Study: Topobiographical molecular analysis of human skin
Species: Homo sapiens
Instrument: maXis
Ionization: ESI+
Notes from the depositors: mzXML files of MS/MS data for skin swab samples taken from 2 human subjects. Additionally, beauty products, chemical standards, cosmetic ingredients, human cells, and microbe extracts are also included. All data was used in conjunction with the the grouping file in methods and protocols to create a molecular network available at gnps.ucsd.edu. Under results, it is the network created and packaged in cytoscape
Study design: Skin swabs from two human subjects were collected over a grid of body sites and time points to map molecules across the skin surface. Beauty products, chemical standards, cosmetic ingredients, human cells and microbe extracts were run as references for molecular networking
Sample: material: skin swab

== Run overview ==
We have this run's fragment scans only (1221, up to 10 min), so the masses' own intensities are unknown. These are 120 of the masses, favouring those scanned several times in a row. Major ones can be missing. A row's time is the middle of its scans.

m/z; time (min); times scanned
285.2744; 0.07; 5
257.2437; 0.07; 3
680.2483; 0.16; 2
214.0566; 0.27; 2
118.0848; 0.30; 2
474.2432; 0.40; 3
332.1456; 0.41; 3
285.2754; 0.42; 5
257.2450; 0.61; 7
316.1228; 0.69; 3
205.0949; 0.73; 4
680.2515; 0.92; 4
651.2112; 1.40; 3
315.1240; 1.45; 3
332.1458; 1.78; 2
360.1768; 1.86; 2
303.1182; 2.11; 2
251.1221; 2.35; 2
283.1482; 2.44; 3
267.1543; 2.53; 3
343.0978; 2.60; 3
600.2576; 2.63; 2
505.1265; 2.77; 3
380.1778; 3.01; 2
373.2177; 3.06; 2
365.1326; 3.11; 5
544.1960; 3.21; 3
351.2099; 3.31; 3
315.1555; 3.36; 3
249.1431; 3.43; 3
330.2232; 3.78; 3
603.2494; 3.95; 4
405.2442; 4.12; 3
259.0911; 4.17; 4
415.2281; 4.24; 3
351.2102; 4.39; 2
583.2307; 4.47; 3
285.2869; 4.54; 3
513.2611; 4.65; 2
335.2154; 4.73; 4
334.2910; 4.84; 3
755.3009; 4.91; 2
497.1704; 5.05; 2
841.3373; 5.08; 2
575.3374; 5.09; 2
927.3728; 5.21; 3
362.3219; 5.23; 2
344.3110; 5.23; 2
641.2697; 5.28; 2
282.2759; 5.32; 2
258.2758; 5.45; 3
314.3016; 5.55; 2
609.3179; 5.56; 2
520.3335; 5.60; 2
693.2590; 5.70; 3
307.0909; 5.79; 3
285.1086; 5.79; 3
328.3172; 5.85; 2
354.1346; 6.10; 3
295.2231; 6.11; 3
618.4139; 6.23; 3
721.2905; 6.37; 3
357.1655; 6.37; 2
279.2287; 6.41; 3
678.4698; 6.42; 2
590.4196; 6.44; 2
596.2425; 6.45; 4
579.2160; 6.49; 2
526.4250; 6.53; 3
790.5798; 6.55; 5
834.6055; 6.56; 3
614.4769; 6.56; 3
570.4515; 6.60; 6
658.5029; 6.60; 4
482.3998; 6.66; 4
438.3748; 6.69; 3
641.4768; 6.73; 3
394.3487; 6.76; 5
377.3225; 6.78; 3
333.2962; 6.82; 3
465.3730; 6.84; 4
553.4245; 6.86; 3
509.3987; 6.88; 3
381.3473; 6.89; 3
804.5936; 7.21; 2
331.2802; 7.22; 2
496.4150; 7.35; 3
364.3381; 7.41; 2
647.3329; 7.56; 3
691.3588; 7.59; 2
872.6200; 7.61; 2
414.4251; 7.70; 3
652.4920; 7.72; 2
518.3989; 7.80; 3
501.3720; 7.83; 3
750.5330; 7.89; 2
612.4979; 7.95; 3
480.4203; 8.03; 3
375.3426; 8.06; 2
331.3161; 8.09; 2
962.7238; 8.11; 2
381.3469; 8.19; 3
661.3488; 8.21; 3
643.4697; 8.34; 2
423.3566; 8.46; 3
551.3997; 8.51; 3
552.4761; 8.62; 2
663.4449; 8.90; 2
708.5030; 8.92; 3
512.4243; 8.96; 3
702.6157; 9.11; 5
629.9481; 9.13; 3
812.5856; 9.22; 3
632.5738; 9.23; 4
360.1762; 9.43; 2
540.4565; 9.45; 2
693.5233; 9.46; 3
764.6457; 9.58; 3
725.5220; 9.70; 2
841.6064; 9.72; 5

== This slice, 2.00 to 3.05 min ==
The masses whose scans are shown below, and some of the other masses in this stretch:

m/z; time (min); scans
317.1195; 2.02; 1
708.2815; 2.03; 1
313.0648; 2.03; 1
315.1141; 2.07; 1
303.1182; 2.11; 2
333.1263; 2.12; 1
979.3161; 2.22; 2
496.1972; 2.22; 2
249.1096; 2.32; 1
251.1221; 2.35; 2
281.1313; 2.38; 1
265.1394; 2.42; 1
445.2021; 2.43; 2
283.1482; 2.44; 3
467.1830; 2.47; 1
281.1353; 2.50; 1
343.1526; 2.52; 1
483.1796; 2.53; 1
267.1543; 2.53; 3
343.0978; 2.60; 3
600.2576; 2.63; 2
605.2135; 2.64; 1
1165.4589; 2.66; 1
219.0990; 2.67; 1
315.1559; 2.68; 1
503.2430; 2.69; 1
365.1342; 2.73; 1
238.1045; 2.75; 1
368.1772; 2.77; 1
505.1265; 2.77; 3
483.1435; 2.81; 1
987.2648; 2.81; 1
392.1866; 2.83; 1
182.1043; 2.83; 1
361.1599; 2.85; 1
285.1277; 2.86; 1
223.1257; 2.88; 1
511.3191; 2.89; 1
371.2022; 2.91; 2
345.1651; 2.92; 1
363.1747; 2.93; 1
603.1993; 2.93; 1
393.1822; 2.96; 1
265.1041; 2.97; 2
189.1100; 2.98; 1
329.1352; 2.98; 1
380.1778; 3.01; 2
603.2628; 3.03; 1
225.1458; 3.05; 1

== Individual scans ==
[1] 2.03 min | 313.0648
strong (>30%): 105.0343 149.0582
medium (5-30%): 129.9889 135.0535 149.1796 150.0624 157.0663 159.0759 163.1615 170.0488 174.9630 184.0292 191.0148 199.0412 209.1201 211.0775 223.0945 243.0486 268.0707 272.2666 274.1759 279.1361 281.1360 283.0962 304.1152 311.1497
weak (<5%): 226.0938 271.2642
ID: Ion formula probably C15H14NaO6+. Another ion of the same compound would help confirm this.
Fragment ions: 105.0343: C7H5O+

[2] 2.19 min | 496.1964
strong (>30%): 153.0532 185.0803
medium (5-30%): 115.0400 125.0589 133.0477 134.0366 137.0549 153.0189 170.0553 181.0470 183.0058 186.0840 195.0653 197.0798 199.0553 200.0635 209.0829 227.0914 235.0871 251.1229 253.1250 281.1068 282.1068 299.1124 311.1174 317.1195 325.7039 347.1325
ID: Ion C20H34NO13+, likely [M+NH4]+ of C20H30O13; structure open. A better scan would help confirm this.
Fragment ions: 115.0400: C5H7O3+ | 125.0589: C7H9O2+ | 133.0477: C5H9O4+ | 153.0189: C7H5O4+ | 153.0532: C8H9O3+ | 181.0470: C9H9O4+ | 185.0803: C9H13O4+ | 195.0653: C10H11O4+ | 197.0798: C10H13O4+ | 227.0914: C11H15O5+ | 253.1250: C10H21O7+ | 299.1124: C14H19O7+ | 317.1195: C14H21O8+ | 347.1325: C15H23O9+

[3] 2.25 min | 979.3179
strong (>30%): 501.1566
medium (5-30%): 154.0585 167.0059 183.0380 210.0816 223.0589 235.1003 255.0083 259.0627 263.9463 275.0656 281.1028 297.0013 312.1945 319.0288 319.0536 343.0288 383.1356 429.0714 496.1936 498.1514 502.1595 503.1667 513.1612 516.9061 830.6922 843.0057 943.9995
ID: Appears at about the same time as scan 2, and the two masses fit one molecule, C20H30O13, as [M+NH4]+ there and [2M+Na]+ here. The ion is then C40H60NaO26+.
Fragment ions: 259.0627: C7H15O10+ | 281.1028: C14H17O6+

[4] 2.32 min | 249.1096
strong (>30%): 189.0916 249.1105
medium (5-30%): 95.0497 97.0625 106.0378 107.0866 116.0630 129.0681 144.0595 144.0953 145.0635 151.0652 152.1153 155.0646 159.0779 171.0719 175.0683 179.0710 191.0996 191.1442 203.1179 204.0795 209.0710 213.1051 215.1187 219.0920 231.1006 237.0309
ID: Tentatively 12-hydroxyjasmonic acid, O=C(O)CC1CCC(=O)C1CC=CCCO or a related isomer (C12H18O4, [M+Na]+).

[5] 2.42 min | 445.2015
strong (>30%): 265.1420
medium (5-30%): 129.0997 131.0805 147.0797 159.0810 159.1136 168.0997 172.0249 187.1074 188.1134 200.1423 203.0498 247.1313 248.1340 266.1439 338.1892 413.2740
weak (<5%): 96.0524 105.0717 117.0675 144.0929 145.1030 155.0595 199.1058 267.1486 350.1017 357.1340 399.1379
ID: Tentatively dihydrophaseic acid 4-O-glucoside, CC(C=CC1(O)C2(C)COC1(C)CC(OC1OC(CO)C(O)C(O)C1O)C2)=CC(=O)O or a related isomer (C21H32O10, [M+H]+). A better scan would help confirm this.
Fragment ions: 117.0675: C9H9+ | 147.0797: C10H11O+ | 159.0810: C11H11O+ | 247.1313: C15H19O3+ | 265.1420: C15H21O4+ | 357.1340: C20H21O6+
Structure candidates for C21H32O10 [M+H]+, most likely first: dihydrophaseic acid 4-O-glucoside, CC(C=CC1(O)C2(C)COC1(C)CC(OC1OC(CO)C(O)C(O)C1O)C2)=CC(=O)O: 0.35 | none of these: 0.65

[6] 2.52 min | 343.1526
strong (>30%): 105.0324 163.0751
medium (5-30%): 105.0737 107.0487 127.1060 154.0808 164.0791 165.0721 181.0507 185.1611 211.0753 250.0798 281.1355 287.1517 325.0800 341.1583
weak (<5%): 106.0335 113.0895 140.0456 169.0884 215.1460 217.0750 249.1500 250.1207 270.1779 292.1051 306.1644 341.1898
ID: [M+H]+ of C20H22O5; probably Di(propylene glycol) dibenzoate, CC(COCC(C)OC(=O)c1ccccc1)OC(=O)c1ccccc1 or a near isomer. Class: Benzene and substituted derivatives.
Fragment ions: 105.0324: C7H5O+ | 107.0487: C7H7O+ | 163.0751: C10H11O2+ | 181.0507: C9H9O4+ | 211.0753: C14H11O2+
Structure candidates for C20H22O5 [M+H]+, most likely first: Di(propylene glycol) dibenzoate, CC(COCC(C)OC(=O)c1ccccc1)OC(=O)c1ccccc1: 0.43 | 3-(3-benzoyloxypropoxy)propyl benzoate, O=C(OCCCOCCCOC(=O)c1ccccc1)c1ccccc1: 0.08 | 2-(2-benzoyloxypropoxy)propyl benzoate, CC(COC(=O)c1ccccc1)OCC(C)OC(=O)c1ccccc1: 0.08 | none of these: 0.41

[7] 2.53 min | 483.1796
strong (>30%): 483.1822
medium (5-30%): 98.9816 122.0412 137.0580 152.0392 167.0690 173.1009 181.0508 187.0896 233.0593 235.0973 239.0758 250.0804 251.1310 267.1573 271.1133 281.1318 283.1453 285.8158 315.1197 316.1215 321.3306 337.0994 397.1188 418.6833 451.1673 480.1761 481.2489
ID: [M+Na]+ of C21H32O11; probably CC(CCc1ccc(O)cc1)OC1OC(COC2OCC(O)(CO)C2O)C(O)C(O)C1O or a near isomer. Another ion of the same compound would help confirm this.
Fragment ions: 167.0690: C9H11O3+ | 235.0973: C13H15O4+ | 239.0758: C8H15O8+ | 281.1318: C13H22NaO5+ | 483.1822: C21H32NaO11+ precursor

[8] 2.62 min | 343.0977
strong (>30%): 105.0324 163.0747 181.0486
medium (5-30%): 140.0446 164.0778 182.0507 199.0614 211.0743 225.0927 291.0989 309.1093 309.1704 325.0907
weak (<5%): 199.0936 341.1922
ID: Ion formula probably C22H15O4+. Possibly formed in the source.

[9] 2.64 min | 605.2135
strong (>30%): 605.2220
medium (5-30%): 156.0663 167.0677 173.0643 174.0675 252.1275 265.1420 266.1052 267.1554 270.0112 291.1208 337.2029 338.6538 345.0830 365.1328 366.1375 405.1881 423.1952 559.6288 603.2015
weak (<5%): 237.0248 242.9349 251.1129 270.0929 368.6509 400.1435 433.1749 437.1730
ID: Tentatively Lyoniresinol 9'-glucoside, COc1cc(C2c3c(cc(OC)c(O)c3OC)CC(CO)C2COC2OC(CO)C(O)C(O)C2O)cc(OC)c1O or a related isomer (C28H38O13, [M+Na]+). A better scan would help confirm this.
Fragment ions: 237.0248: C7H9O9+ | 251.1129: C10H19O7+ | 337.2029: C19H29O5+ | 345.0830: C14H17O10+ | 365.1328: C20H22NaO5+ | 605.2220: C28H38NaO13+ precursor
Structure candidates for C28H38O13 [M+Na]+, most likely first: Lyoniresinol 9'-glucoside, COc1cc(C2c3c(cc(OC)c(O)c3OC)CC(CO)C2COC2OC(CO)C(O)C(O)C2O)cc(OC)c1O: 0.33 | none of these: 0.67

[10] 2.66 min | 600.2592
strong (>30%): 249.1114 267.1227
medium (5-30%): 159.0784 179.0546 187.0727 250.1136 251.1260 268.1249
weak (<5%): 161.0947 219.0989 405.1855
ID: Elutes with scan 9, and together they fit one molecule, C28H38O13, as [M+Na]+ there and [M+NH4]+ here. Tentatively Lyoniresinol 9'-glucoside, COc1cc(C2c3c(cc(OC)c(O)c3OC)CC(CO)C2COC2OC(CO)C(O)C(O)C2O)cc(OC)c1O or a related isomer (C28H38O13, [M+NH4]+). Class: Lignan glycosides.
Fragment ions: 159.0784: C11H11O+ | 161.0947: C11H13O+ | 179.0546: C6H11O6+ | 187.0727: C12H11O2+ | 219.0989: C13H15O3+ | 249.1114: C14H17O4+ | 251.1260: C14H19O4+ | 267.1227: C14H19O5+ | 405.1855: C22H29O7+

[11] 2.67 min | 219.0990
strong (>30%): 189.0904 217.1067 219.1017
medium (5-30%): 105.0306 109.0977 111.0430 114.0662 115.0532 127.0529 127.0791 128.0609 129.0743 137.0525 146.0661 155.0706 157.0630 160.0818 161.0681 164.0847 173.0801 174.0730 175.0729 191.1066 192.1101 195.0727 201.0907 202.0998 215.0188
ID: Ion formula probably C13H15O3+. A better scan would help confirm this.
Fragment ions: 111.0430: C6H7O2+ | 115.0532: C9H7+ | 127.0529: C10H7+ (loss of C3H8O3) | 155.0706: C8H11O3+ (loss of C5H4) | 157.0630: C11H9O+ (loss of C2H6O2) | 175.0729: C11H11O2+ (loss of C2H4O) | 189.0904: C12H13O2+ (loss of CH2O) | 191.1066: C12H15O2+ (loss of CO) | 201.0907: C13H13O2+ (loss of H2O) | 219.1017: C13H15O3+ precursor

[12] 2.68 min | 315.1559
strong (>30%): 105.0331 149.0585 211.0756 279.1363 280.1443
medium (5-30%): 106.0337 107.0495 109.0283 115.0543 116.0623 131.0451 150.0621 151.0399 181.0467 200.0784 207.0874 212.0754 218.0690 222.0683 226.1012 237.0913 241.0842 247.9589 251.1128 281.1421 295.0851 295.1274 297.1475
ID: Probably not a sample metabolite as such: calcium adduct ion, CaC13H27N2O4+.

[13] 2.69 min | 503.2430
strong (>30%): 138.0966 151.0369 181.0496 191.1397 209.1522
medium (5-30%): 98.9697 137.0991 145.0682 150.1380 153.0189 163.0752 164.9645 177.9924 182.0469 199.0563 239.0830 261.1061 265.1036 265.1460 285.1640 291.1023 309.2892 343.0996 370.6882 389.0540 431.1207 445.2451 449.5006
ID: Ion formula probably C24H39O11+. A better scan would help confirm this.

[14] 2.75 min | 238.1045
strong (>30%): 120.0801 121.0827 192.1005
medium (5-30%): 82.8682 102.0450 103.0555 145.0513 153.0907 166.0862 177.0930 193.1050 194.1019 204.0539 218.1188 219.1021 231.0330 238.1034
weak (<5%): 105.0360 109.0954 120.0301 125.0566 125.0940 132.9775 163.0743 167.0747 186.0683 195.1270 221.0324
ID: Ion C12H16NO4+, likely [M+H]+ of C12H15NO4; structure open. A better scan would help confirm this.
Fragment ions: 103.0555: C8H7+ | 120.0301: C3H6NO4+ | 120.0801: C8H10N+ | 125.0940: C8H13O+ | 153.0907: C9H13O2+ (loss of C3H3NO2) | 163.0743: C10H11O2+ (loss of C2H5NO2) | 166.0862: C9H12NO2+ (loss of C3H4O2) | 192.1005: C11H14NO2+ (loss of CH2O2) | 238.1034: C12H16NO4+ precursor
Structure candidates for C12H15NO4 [M+H]+, most likely first: N-lactoyl-phenylalanine, CC(O)C(=O)NC(Cc1ccccc1)C(=O)O: 0.15 | 3-hydroxypropionyl phenylalanine, O=C(CCO)NC(Cc1ccccc1)C(=O)O: 0.03 | 2-[(2-methoxyacetyl)amino]-3-phenylpropanoic acid, COCC(=O)NC(Cc1ccccc1)C(=O)O: 0.03 | none of these: 0.79

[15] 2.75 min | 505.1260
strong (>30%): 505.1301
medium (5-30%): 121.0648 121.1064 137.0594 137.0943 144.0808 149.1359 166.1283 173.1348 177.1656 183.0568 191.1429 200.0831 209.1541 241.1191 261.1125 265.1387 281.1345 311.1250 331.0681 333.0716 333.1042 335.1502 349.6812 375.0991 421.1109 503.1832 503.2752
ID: Ion formula probably C22H26NaO12+. Another ion of the same compound would help confirm this.
Fragment ions: 121.0648: C8H9O+ | 137.0594: C8H9O2+ | 191.1429: C13H19O+ | 209.1541: C13H21O2+ | 261.1125: C15H17O4+ | 333.0716: C20H13O5+ | 335.1502: C18H23O6+ | 375.0991: C17H20NaO8+ | 505.1301: C22H26NaO12+ precursor

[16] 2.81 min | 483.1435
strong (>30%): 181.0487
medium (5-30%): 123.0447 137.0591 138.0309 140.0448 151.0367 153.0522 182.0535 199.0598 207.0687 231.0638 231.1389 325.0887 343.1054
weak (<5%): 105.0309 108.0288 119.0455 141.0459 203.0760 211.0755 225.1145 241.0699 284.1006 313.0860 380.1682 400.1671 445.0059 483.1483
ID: Tentatively 4-Hydroxy-2-methoxyphenol 1-O-(6-O-syringoyl)glucoside, COc1cc(O)ccc1OC1OC(COC(=O)c2cc(OC)c(O)c(OC)c2)C(O)C(O)C1O or a related isomer (C22H26O12, [M+H]+). Class: Tannins.
Fragment ions: 123.0447: C7H7O2+ | 137.0591: C8H9O2+ | 151.0367: C8H7O3+ | 153.0522: C8H9O3+ | 181.0487: C9H9O4+ | 199.0598: C9H11O5+ | 211.0755: C14H11O2+ | 231.0638: C13H11O4+ | 231.1389: C15H19O2+ | 241.0699: C11H13O6+ | 325.0887: C15H17O8+ | 483.1483: C22H27O12+ precursor
Structure candidates for C22H26O12 [M+H]+, most likely first: 4-Hydroxy-2-methoxyphenol 1-O-(6-O-syringoyl)glucoside, COc1cc(O)ccc1OC1OC(COC(=O)c2cc(OC)c(O)c(OC)c2)C(O)C(O)C1O: 0.20 | COc1cc(OC2OC(COC(=O)c3cc(OC)c(O)c(OC)c3)C(O)C(O)C2O)ccc1O: 0.18 | none of these: 0.62

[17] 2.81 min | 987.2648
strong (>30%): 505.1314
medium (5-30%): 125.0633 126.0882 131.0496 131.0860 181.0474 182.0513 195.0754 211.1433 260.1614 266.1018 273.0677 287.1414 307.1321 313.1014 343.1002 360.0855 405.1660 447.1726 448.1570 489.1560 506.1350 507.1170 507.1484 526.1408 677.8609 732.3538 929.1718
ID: Elutes with scan 16, and together they fit one molecule, C22H26O12, as [M+H]+ there and [2M+Na]+ here. The ion is then C44H52NaO24+.
Fragment ions: 131.0496: C9H7O+ | 131.0860: C10H11+ | 195.0754: C12H12NaO+

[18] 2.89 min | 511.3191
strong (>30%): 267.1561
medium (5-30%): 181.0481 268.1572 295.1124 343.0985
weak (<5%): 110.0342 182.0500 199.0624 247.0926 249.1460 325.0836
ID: Ion formula probably C26H48NaO8+. A better scan would help confirm this.
Fragment ions: 295.1124: C13H20NaO6+

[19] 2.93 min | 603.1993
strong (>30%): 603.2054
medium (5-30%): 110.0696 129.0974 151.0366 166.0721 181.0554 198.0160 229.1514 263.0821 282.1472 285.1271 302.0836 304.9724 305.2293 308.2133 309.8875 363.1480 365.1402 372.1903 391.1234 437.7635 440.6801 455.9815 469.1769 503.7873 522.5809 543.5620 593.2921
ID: Ion formula probably C28H36NaO13+. A better scan would help confirm this.
Fragment ions: 363.1480: C12H27O12+ | 469.1769: C24H30NaO8+ | 603.2054: C28H36NaO13+ precursor

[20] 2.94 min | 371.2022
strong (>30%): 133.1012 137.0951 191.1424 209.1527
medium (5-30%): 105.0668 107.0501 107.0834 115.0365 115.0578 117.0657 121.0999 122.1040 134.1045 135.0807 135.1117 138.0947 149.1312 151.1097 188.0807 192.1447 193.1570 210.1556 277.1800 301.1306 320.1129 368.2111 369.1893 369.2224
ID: Ion formula probably C19H31O7+. A better scan would help confirm this.
Fragment ions: 107.0501: C7H7O+ | 107.0834: C8H11+ | 115.0365: C5H7O3+ | 121.0999: C9H13+ | 133.1012: C10H13+ | 135.0807: C9H11O+ | 137.0951: C9H13O+ | 149.1312: C11H17+ | 151.1097: C10H15O+ | 191.1424: C13H19O+ | 193.1570: C13H21O+ | 209.1527: C13H21O2+ | 277.1800: C17H25O3+ (loss of C2H6O4)

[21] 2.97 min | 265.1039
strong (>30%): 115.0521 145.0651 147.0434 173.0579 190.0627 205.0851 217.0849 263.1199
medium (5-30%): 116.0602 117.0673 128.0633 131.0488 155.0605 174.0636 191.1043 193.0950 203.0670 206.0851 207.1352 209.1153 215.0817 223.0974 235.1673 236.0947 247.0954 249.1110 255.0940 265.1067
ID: Ion formula probably C14H17O5+. A better scan would help confirm this.
Fragment ions: 115.0521: C9H7+ | 131.0488: C9H7O+ | 145.0651: C10H9O+ | 147.0434: C9H7O2+ | 173.0579: C11H9O2+ (loss of C3H8O3) | 191.1043: C12H15O2+ (loss of C2H2O3) | 203.0670: C12H11O3+ (loss of C2H6O2) | 205.0851: C12H13O3+ (loss of C2H4O2) | 209.1153: C12H17O3+ (loss of C2O2) | 217.0849: C13H13O3+ (loss of CH4O2) | 223.0974: C12H15O4+ (loss of C2H2O) | 247.0954: C14H15O4+ (loss of H2O) | 265.1067: C14H17O5+ precursor

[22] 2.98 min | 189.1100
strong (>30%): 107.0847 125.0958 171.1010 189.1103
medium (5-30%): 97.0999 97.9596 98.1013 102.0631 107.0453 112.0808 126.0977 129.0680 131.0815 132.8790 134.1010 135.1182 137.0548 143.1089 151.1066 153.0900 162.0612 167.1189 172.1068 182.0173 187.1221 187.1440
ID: Tentatively Azelaic acid, O=C(O)CCCCCCCC(=O)O (C9H16O4, [M+H]+). Class: Fatty Acyls.
Fragment ions: 97.0999: C7H13+ (loss of C2H4O4) | 107.0847: C8H11+ | 125.0958: C8H13O+ (loss of CH2O2 + H2O) | 153.0900: C9H13O2+ (loss of 2 H2O) | 171.1010: C9H15O3+ (loss of H2O) | 189.1103: C9H17O4+ precursor
Structure candidates for C9H16O4 [M+H]+, most likely first: Azelaic acid, O=C(O)CCCCCCCC(=O)O: 0.65 | none of these: 0.35

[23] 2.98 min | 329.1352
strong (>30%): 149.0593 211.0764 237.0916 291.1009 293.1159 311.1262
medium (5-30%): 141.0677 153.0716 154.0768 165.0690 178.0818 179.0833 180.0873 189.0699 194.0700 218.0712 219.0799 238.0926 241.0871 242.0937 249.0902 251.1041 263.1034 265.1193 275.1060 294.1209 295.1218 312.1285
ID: Ion formula probably C19H21O5+.
Fragment ions: 141.0677: C11H9+ | 149.0593: C9H9O2+ | 165.0690: C13H9+ | 179.0833: C14H11+ | 211.0764: C14H11O2+ | 219.0799: C16H11O+ | 237.0916: C16H13O2+ (loss of C3H8O3) | 241.0871: C15H13O3+ (loss of C4H8O2) | 249.0902: C17H13O2+ | 251.1041: C17H15O2+ (loss of C2H6O3) | 263.1034: C18H15O2+ | 265.1193: C18H17O2+ (loss of CH2O2 + H2O) | 275.1060: C19H15O2+ (loss of 3 H2O) | 293.1159: C19H17O3+ (loss of 2 H2O) | 311.1262: C19H19O4+ (loss of H2O)

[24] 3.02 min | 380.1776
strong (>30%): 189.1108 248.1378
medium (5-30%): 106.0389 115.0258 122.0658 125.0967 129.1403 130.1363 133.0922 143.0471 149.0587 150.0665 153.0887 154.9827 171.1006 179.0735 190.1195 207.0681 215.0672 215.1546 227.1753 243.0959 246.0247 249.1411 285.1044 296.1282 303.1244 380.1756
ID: Ion formula probably C18H26N3O6+. A better scan would help confirm this.
Fragment ions: 106.0389: C5H4N3+ | 125.0967: C8H13O+ | 149.0587: C9H9O2+ | 171.1006: C9H15O3+ | 189.1108: C9H17O4+ | 215.1546: C14H19N2+ | 227.1753: C12H23N2O2+ | 243.0959: C10H15N2O5+ | 248.1378: C13H18N3O2+ | 285.1044: C12H17N2O6+ (loss of C6H9N) | 303.1244: C17H19O5+ (loss of CH7N3O) | 380.1756: C18H26N3O6+ precursor
Structure candidates for C18H25N3O6 [M+H]+, most likely first: CCCCCC(=O)Cc1cnc2ccn(C3OC(CO)C(O)C3O)c(=O)n12: 0.29 | none of these: 0.71

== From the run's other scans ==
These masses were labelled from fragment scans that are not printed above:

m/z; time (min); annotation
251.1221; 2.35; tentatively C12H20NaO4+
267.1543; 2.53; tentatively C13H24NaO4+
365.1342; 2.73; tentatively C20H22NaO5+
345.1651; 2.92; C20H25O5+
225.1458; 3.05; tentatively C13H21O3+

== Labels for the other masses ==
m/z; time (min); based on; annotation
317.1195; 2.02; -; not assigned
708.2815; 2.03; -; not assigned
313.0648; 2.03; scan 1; tentatively C15H14NaO6+
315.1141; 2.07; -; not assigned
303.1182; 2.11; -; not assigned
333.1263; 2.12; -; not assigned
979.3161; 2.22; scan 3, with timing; probably [2M+Na]+ of the molecule that gives 496.1972 (C20H30O13)
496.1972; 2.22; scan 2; probably C20H30O13 [M+NH4]+
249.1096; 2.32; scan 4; tentatively 12-hydroxyjasmonic acid or an isomer, C12H18O4 [M+Na]+
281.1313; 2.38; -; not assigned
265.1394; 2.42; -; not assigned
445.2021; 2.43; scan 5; tentatively dihydrophaseic acid 4-O-glucoside or an isomer, C21H32O10 [M+H]+
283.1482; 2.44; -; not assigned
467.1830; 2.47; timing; probably [M+Na]+ of the molecule that gives 445.2021 (tentatively dihydrophaseic acid 4-O-glucoside or an isomer)
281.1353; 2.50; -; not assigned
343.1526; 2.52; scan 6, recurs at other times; likely Di(propylene glycol) dibenzoate or an isomer, C20H22O5 [M+H]+, usually a lab contaminant (perhaps background, or a peak's tail)
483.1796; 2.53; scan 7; likely CC(CCc1ccc(O)cc1)OC1OC(COC2OCC(O)(CO)C2O)C(O)C(O)C1O or an isomer, C21H32O11 [M+Na]+
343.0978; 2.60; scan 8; tentatively C22H15O4+
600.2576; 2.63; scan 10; tentatively Lyoniresinol 9'-glucoside or an isomer, C28H38O13 [M+NH4]+
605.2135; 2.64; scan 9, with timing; probably [M+Na]+ of the molecule that gives 600.2576 (tentatively Lyoniresinol 9'-glucoside or an isomer)
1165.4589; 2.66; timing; probably [2M+H]+ of the molecule that gives 600.2576 (tentatively Lyoniresinol 9'-glucoside or an isomer)
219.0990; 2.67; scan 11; tentatively C13H15O3+
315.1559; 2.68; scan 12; probably a calcium adduct ion
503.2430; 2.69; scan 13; tentatively C24H39O11+
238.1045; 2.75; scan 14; probably C12H15NO4 [M+H]+
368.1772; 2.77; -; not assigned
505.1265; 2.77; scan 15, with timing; probably [M+Na]+ of the molecule that gives 483.1435 (C22H26O12)
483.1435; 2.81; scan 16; tentatively 4-Hydroxy-2-methoxyphenol 1-O-(6-O-syringoyl)glucoside or an isomer, C22H26O12 [M+H]+
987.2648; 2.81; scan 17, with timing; probably [2M+Na]+ of the molecule that gives 483.1435 (C22H26O12)
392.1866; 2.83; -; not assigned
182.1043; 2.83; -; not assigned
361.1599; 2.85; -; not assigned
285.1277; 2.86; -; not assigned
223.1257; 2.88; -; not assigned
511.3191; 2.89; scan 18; tentatively C26H48NaO8+
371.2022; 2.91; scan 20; tentatively C19H31O7+
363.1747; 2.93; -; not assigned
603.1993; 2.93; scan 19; tentatively C28H36NaO13+
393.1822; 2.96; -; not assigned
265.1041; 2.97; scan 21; tentatively C14H17O5+
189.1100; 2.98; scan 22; tentatively Azelaic acid, C9H16O4 [M+H]+
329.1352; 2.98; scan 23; tentatively C19H21O5+
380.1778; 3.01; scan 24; tentatively C18H26N3O6+
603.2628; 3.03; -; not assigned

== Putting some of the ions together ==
- At 2.22 min, 2 masses probably come from one molecule, C20H30O13: 496.1972 [M+NH4]+ and 979.3161 [2M+Na]+.
- At 2.43 min, 2 masses probably come from one molecule, tentatively dihydrophaseic acid 4-O-glucoside or an isomer (C21H32O10): 445.2021 [M+H]+ and 467.1830 [M+Na]+.
- At 2.63 min, 3 masses probably come from one molecule, tentatively Lyoniresinol 9'-glucoside or an isomer (C28H38O13): 600.2576 [M+NH4]+, 605.2135 [M+Na]+ and 1165.4589 [2M+H]+.
- At 2.81 min, 3 masses probably come from one molecule, tentatively 4-Hydroxy-2-methoxyphenol 1-O-(6-O-syringoyl)glucoside or an isomer (C22H26O12): 483.1435 [M+H]+, 505.1265 [M+Na]+ and 987.2648 [2M+Na]+.